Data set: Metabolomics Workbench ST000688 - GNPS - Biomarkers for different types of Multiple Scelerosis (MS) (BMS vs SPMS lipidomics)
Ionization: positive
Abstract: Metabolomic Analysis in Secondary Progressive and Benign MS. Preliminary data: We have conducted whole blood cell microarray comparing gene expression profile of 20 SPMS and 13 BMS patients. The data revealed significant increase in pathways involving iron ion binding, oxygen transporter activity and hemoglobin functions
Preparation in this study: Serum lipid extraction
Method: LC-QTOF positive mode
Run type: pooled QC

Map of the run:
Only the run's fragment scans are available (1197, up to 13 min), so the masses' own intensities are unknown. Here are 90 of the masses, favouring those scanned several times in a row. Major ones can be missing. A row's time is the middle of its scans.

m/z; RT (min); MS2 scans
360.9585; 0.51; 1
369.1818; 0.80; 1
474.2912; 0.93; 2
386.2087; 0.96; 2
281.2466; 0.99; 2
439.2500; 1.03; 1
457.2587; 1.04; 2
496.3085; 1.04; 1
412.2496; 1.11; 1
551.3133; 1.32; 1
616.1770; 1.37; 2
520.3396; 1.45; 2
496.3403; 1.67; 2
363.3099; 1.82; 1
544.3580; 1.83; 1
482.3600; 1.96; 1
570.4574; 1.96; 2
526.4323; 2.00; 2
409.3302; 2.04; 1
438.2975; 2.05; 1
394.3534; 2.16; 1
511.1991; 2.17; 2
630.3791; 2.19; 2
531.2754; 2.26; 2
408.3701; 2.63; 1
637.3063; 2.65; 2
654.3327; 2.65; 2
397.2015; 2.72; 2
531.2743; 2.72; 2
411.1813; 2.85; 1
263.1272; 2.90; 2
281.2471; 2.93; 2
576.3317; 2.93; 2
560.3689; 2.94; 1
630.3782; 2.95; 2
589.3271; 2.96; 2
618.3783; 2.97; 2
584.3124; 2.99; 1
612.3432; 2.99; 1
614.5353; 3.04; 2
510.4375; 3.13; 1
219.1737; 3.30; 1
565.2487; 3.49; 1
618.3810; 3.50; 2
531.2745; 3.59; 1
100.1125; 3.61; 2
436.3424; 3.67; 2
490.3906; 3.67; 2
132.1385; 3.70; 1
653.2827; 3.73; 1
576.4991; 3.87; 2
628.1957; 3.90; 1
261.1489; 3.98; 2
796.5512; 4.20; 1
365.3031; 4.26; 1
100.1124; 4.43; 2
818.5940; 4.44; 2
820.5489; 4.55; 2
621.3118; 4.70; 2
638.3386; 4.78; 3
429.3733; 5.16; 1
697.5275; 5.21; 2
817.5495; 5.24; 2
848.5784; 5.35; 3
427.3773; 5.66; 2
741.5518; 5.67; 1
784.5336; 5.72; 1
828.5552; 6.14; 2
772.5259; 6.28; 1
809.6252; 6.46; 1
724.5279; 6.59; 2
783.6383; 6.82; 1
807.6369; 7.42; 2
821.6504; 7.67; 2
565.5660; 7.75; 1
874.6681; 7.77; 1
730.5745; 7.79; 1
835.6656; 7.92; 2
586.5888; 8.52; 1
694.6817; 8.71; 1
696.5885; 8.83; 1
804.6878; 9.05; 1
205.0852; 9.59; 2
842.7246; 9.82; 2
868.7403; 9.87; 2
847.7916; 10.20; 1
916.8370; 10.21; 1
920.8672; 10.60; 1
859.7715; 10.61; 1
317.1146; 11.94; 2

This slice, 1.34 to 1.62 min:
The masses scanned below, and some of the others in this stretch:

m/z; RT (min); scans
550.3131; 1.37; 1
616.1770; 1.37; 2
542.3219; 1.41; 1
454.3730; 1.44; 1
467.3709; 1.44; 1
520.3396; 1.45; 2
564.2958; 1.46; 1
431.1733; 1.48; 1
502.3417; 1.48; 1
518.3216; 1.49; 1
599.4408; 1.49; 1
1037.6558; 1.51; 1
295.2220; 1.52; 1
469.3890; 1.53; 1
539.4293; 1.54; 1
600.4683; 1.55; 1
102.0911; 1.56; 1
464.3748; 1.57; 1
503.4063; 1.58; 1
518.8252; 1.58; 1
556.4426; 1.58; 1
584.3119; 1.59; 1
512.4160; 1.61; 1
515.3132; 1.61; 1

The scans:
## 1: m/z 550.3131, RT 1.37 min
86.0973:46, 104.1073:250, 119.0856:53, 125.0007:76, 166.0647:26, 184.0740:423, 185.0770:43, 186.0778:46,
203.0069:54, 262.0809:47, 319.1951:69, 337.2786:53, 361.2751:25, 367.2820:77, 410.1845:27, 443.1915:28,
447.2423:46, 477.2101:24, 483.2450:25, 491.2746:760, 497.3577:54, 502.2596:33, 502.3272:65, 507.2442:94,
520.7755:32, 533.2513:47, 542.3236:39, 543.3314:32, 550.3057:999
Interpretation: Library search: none. No confident formula. Small ions: 119.0856 C9H11+, 104.1073 C5H14NO+, 86.0973 C5H12N+.

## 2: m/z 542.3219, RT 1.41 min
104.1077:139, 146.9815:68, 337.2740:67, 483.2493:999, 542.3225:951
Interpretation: Likely formula C26H50NO7P ([M+Na]+, ion C26H50NNaO7P+). Confidence 0.97.
Annotated peaks: 542.3225 = precursor; 483.2493 = C23H41NaO7P+ loss of C3H9N; 337.2740 = C21H37O3+; 146.9815 = C2H5NaO4P+; 104.1077 = C5H14NO+

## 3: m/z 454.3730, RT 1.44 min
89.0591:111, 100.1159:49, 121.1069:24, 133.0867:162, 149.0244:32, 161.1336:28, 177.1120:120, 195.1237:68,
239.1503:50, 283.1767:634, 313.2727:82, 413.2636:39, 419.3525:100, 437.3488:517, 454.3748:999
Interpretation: Tentatively CCCCCCCCCCCOCCOCCOCCOCCOCCOCCO or a related isomer (C23H48O7, [M+NH4]+). Confidence 0.50.
Annotated peaks: 454.3748 = precursor; 437.3488 = C23H49O7+ loss of NH3; 283.1767 = C12H27O7+; 239.1503 = C10H23O6+; 195.1237 = C8H19O5+; 177.1120 = C8H17O4+; 161.1336 = C12H17+; 133.0867 = C6H13O3+; 89.0591 = C4H9O2+
Ranked candidates for C23H48O7 [M+NH4]+: CCCCCCCCCCCOCCOCCOCCOCCOCCOCCO (0.39); CCCCCCCCCC(C)OCCOCCOCCOCCOCCOCCO (in silico) (0.03); none of these (0.58)

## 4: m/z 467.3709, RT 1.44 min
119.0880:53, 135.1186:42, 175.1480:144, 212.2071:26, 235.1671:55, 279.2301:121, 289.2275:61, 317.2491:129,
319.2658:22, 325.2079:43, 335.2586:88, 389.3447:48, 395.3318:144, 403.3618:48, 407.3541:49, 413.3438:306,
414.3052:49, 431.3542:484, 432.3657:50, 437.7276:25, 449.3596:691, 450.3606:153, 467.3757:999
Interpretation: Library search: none. Candidate ion formulas, none certain: C28H51O5+ 0.86. The first would be C28H50O5 as [M+H]+. Under C28H51O5+: peaks explained: 449.3596 C28H49O4+, 431.3542 C28H47O3+, 413.3438 C28H45O2+, 407.3541 C26H47O3+, 395.3318 C28H43O+, 335.2586 C21H35O3+, 279.2301 C18H31O2+, 175.1480 C13H19+. Neutral losses: H2O to 449.3596.

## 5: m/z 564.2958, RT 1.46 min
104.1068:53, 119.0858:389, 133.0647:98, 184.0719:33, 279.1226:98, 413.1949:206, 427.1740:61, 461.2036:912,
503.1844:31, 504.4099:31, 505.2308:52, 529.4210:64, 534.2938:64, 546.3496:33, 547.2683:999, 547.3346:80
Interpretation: Ion formula probably C33H42NO7+. Confidence 0.57.
Annotated peaks: 547.2683 = C33H39O7+ loss of NH3; 427.1740 = C24H27O7+; 413.1949 = C24H29O6+; 279.1226 = C15H19O5+; 133.0647 = C9H9O+; 119.0858 = C9H11+

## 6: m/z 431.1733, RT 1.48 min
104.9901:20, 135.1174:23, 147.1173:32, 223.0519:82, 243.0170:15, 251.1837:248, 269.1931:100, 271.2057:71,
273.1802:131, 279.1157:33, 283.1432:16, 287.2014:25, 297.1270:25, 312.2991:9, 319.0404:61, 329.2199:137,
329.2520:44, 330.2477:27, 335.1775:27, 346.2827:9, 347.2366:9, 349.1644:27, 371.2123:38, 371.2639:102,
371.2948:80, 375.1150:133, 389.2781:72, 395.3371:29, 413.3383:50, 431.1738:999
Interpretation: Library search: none. No confident formula. Small ions: 147.1173 C11H15+, 135.1174 C10H15+.

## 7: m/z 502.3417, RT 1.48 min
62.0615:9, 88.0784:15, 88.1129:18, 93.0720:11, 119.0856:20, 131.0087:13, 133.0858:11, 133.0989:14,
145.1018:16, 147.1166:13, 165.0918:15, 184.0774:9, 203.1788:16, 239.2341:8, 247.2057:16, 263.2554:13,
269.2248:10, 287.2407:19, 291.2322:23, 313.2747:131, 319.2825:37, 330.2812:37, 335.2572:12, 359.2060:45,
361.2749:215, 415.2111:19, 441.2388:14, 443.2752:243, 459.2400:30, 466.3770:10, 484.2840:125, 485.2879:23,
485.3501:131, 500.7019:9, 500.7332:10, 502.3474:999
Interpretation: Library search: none. No confident formula. Small ions: 147.1166 C11H15+, 145.1018 C11H13+, 119.0856 C9H11+, 88.1129 C5H14N+.

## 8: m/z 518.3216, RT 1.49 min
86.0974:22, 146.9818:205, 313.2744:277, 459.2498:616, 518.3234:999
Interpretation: A weak lead: LPC 16:0, C24H50NO7P, [M+Na]+. Confidence 0.64.
Annotated peaks: 518.3234 = precursor; 459.2498 = C21H41NaO7P+ loss of C3H9N; 313.2744 = C19H37O3+; 146.9818 = C2H5NaO4P+

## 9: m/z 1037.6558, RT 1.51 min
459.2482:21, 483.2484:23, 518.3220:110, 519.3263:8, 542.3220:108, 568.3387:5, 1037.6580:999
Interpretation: Likely the lipid LPC 17:1 (C25H50NO7P, [2M+Na]+). Another ion of the same compound would help confirm this. Confidence 0.74.

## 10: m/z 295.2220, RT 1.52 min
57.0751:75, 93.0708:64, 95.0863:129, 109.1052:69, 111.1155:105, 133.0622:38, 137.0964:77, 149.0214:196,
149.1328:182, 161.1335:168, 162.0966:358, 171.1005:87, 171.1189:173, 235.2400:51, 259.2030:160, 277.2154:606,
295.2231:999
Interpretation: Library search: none. No confident formula. Small ions: 161.1335 C12H17+, 149.1328 C11H17+, 111.1155 C8H15+, 95.0863 C7H11+, 93.0708 C7H9+.

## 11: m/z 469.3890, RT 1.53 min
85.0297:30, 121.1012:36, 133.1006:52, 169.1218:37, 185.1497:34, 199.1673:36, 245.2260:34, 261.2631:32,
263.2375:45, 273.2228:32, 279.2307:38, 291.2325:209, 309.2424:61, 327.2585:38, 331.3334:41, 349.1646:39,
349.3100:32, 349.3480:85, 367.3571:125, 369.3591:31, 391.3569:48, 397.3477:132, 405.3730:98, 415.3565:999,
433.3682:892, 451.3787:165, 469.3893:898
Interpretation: Likely formula C28H52O5 ([M+H]+, ion C28H53O5+). Confidence 0.86.
Annotated peaks: 469.3893 = precursor; 451.3787 = C28H51O4+ loss of H2O; 433.3682 = C28H49O3+ loss of 2 H2O; 415.3565 = C28H47O2+ loss of 3 H2O; 405.3730 = C27H49O2+ loss of CH2O2 + H2O; 397.3477 = C28H45O+; 391.3569 = C26H47O2+ loss of C2H6O3; 367.3571 = C24H47O2+; 349.3480 = C24H45O+; 331.3334 = C24H43+; 309.2424 = C19H33O3+; 263.2375 = C18H31O+; 133.1006 = C10H13+

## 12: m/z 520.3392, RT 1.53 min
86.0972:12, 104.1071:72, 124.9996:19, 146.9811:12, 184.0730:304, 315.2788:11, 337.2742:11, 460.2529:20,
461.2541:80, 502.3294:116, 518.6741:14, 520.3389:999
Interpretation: Comes out with scan 2, and the two masses fit one molecule, C26H50NO7P, as [M+Na]+ there and [M+H]+ here. A weak lead: LPC 18:2, C26H50NO7P, [M+H]+. Confidence 0.57.
Annotated peaks: 520.3389 = precursor; 502.3294 = C26H49NO6P+ loss of H2O; 184.0730 = C5H15NO4P+; 124.9996 = C2H6O4P+; 104.1071 = C5H14NO+

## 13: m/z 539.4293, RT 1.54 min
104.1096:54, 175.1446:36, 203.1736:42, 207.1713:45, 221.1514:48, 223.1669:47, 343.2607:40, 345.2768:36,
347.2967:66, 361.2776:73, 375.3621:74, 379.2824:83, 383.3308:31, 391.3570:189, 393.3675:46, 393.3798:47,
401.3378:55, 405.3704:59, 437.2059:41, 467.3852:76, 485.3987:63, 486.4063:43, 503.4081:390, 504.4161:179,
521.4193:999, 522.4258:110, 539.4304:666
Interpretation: Likely formula C32H58O6 ([M+H]+, ion C32H59O6+). Confidence 0.70.
Annotated peaks: 539.4304 = precursor; 522.4258 = C32H58O5+•; 521.4193 = C32H57O5+ loss of H2O; 504.4161 = C32H56O4+•; 503.4081 = C32H55O4+ loss of 2 H2O; 485.3987 = C32H53O3+ loss of 3 H2O; 467.3852 = C32H51O2+; 405.3704 = C27H49O2+; 391.3570 = C26H47O2+; 379.2824 = C23H39O4+; 375.3621 = C26H47O+; 347.2967 = C23H39O2+
Ranked candidates for C32H58O6 [M+H]+: 13,20-dioxodotriacontanedioic acid, O=C(O)CCCCCCCCCCCC(=O)CCCCCCC(=O)CCCCCCCCCCCC(=O)O (0.11); none of these (0.89)

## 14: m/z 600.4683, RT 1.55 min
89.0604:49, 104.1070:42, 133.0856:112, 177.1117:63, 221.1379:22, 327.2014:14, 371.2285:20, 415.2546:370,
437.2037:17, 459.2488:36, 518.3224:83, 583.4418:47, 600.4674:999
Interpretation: Tentatively Polidocanol, CCCCCCCCCCCCOCCOCCOCCOCCOCCOCCOCCOCCOCCO or a related isomer (C30H62O10, [M+NH4]+). Confidence 0.66. Likely class: Organooxygen compounds.
Annotated peaks: 600.4674 = precursor; 583.4418 = C30H63O10+ loss of NH3; 415.2546 = C18H39O10+; 371.2285 = C16H35O9+; 221.1379 = C10H21O5+; 177.1117 = C8H17O4+; 133.0856 = C6H13O3+; 89.0604 = C4H9O2+

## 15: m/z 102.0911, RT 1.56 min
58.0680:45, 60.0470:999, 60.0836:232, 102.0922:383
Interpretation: Ion formula probably C5H12NO+. Much of the strong signal is not assigned to this ion.

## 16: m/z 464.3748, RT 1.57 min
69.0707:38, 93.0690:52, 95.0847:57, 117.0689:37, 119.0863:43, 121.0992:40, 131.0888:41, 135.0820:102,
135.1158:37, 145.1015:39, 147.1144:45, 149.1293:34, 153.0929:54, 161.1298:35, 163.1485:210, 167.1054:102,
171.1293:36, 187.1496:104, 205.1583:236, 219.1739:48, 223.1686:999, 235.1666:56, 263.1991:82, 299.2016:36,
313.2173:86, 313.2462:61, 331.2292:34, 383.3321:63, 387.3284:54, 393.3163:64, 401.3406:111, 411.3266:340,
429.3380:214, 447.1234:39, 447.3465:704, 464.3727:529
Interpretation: Ion formula probably C28H50NO4+. Confidence 0.81.
Annotated peaks: 464.3727 = precursor; 447.3465 = C28H47O4+ loss of NH3; 429.3380 = C28H45O3+ loss of H2O + NH3; 411.3266 = C28H43O2+ loss of 2 H2O + NH3; 401.3406 = C27H45O2+ loss of CH5NO2; 393.3163 = C28H41O+; 387.3284 = C26H43O2+ loss of C2H7NO2; 383.3321 = C27H43O+; 263.1991 = C17H27O2+; 223.1686 = C14H23O2+; 219.1739 = C15H23O+; 205.1583 = C14H21O+; 167.1054 = C10H15O2+; 163.1485 = C12H19+; 119.0863 = C9H11+; 95.0847 = C7H11+; 93.0690 = C7H9+

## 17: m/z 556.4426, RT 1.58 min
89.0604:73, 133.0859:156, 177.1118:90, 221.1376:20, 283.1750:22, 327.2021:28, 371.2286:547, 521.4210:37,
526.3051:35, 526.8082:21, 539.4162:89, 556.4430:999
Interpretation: [M+NH4]+ of C28H58O9; probably Octaethylene glycol monododecyl ether, CCCCCCCCCCCCOCCOCCOCCOCCOCCOCCOCCOCCO or a near isomer. Confidence 0.71.
Annotated peaks: 556.4430 = precursor; 539.4162 = C28H59O9+ loss of NH3; 371.2286 = C16H35O9+; 327.2021 = C14H31O8+; 283.1750 = C12H27O7+; 177.1118 = C8H17O4+; 133.0859 = C6H13O3+; 89.0604 = C4H9O2+

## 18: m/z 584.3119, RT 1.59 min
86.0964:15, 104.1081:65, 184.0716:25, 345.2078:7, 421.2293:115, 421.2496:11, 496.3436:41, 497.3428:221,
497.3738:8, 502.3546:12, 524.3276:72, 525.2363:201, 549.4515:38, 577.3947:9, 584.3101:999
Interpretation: Ion formula probably C28H52KNO7P+. Another ion of the same compound would help confirm this. Confidence 0.69.
Annotated peaks: 584.3101 = precursor; 525.2363 = C25H43KO7P+ loss of C3H9N; 104.1081 = C5H14NO+; 86.0964 = C5H12N+

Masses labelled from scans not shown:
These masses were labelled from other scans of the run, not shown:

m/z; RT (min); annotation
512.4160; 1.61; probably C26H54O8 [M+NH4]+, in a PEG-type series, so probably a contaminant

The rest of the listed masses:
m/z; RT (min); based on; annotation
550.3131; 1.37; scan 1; no label
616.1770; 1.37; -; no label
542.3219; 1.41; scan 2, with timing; probably [M+Na]+ of the molecule that gives 520.3396 (tentatively LPC 18:2)
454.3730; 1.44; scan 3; tentatively CCCCCCCCCCCOCCOCCOCCOCCOCCOCCO or an isomer, C23H48O7 [M+NH4]+, usually a lab contaminant
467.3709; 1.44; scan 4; no label
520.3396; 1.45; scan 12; tentatively LPC 18:2, C26H50NO7P [M+H]+
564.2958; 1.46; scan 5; tentatively C33H42NO7+
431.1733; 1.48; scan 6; no label
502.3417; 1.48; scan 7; no label
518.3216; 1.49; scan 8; tentatively LPC 16:0, C24H50NO7P [M+Na]+
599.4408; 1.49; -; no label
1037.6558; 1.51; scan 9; likely LPC 17:1, C25H50NO7P [2M+Na]+
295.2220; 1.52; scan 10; no label
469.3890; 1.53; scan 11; probably C28H52O5 [M+H]+
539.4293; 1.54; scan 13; probably C32H58O6 [M+H]+
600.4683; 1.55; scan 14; tentatively Polidocanol or an isomer, C30H62O10 [M+NH4]+, usually a lab contaminant
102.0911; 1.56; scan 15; tentatively C5H12NO+ (the spectrum may be mixed)
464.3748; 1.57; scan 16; tentatively C28H50NO4+
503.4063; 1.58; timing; probably [M+H-2H2O]+ of the molecule that gives 539.4293 (C32H58O6)
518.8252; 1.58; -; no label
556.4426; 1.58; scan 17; likely Octaethylene glycol monododecyl ether or an isomer, C28H58O9 [M+NH4]+, usually a lab contaminant
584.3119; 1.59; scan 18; tentatively C28H52KNO7P+
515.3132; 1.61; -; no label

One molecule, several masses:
- At 1.45 min, 2 masses probably come from one molecule, tentatively LPC 18:2 (C26H50NO7P): 520.3396 [M+H]+ and 542.3219 [M+Na]+.
- At 1.54 min, 2 masses probably come from one molecule, C32H58O6: 539.4293 [M+H]+ and 503.4063 [M+H-2H2O]+.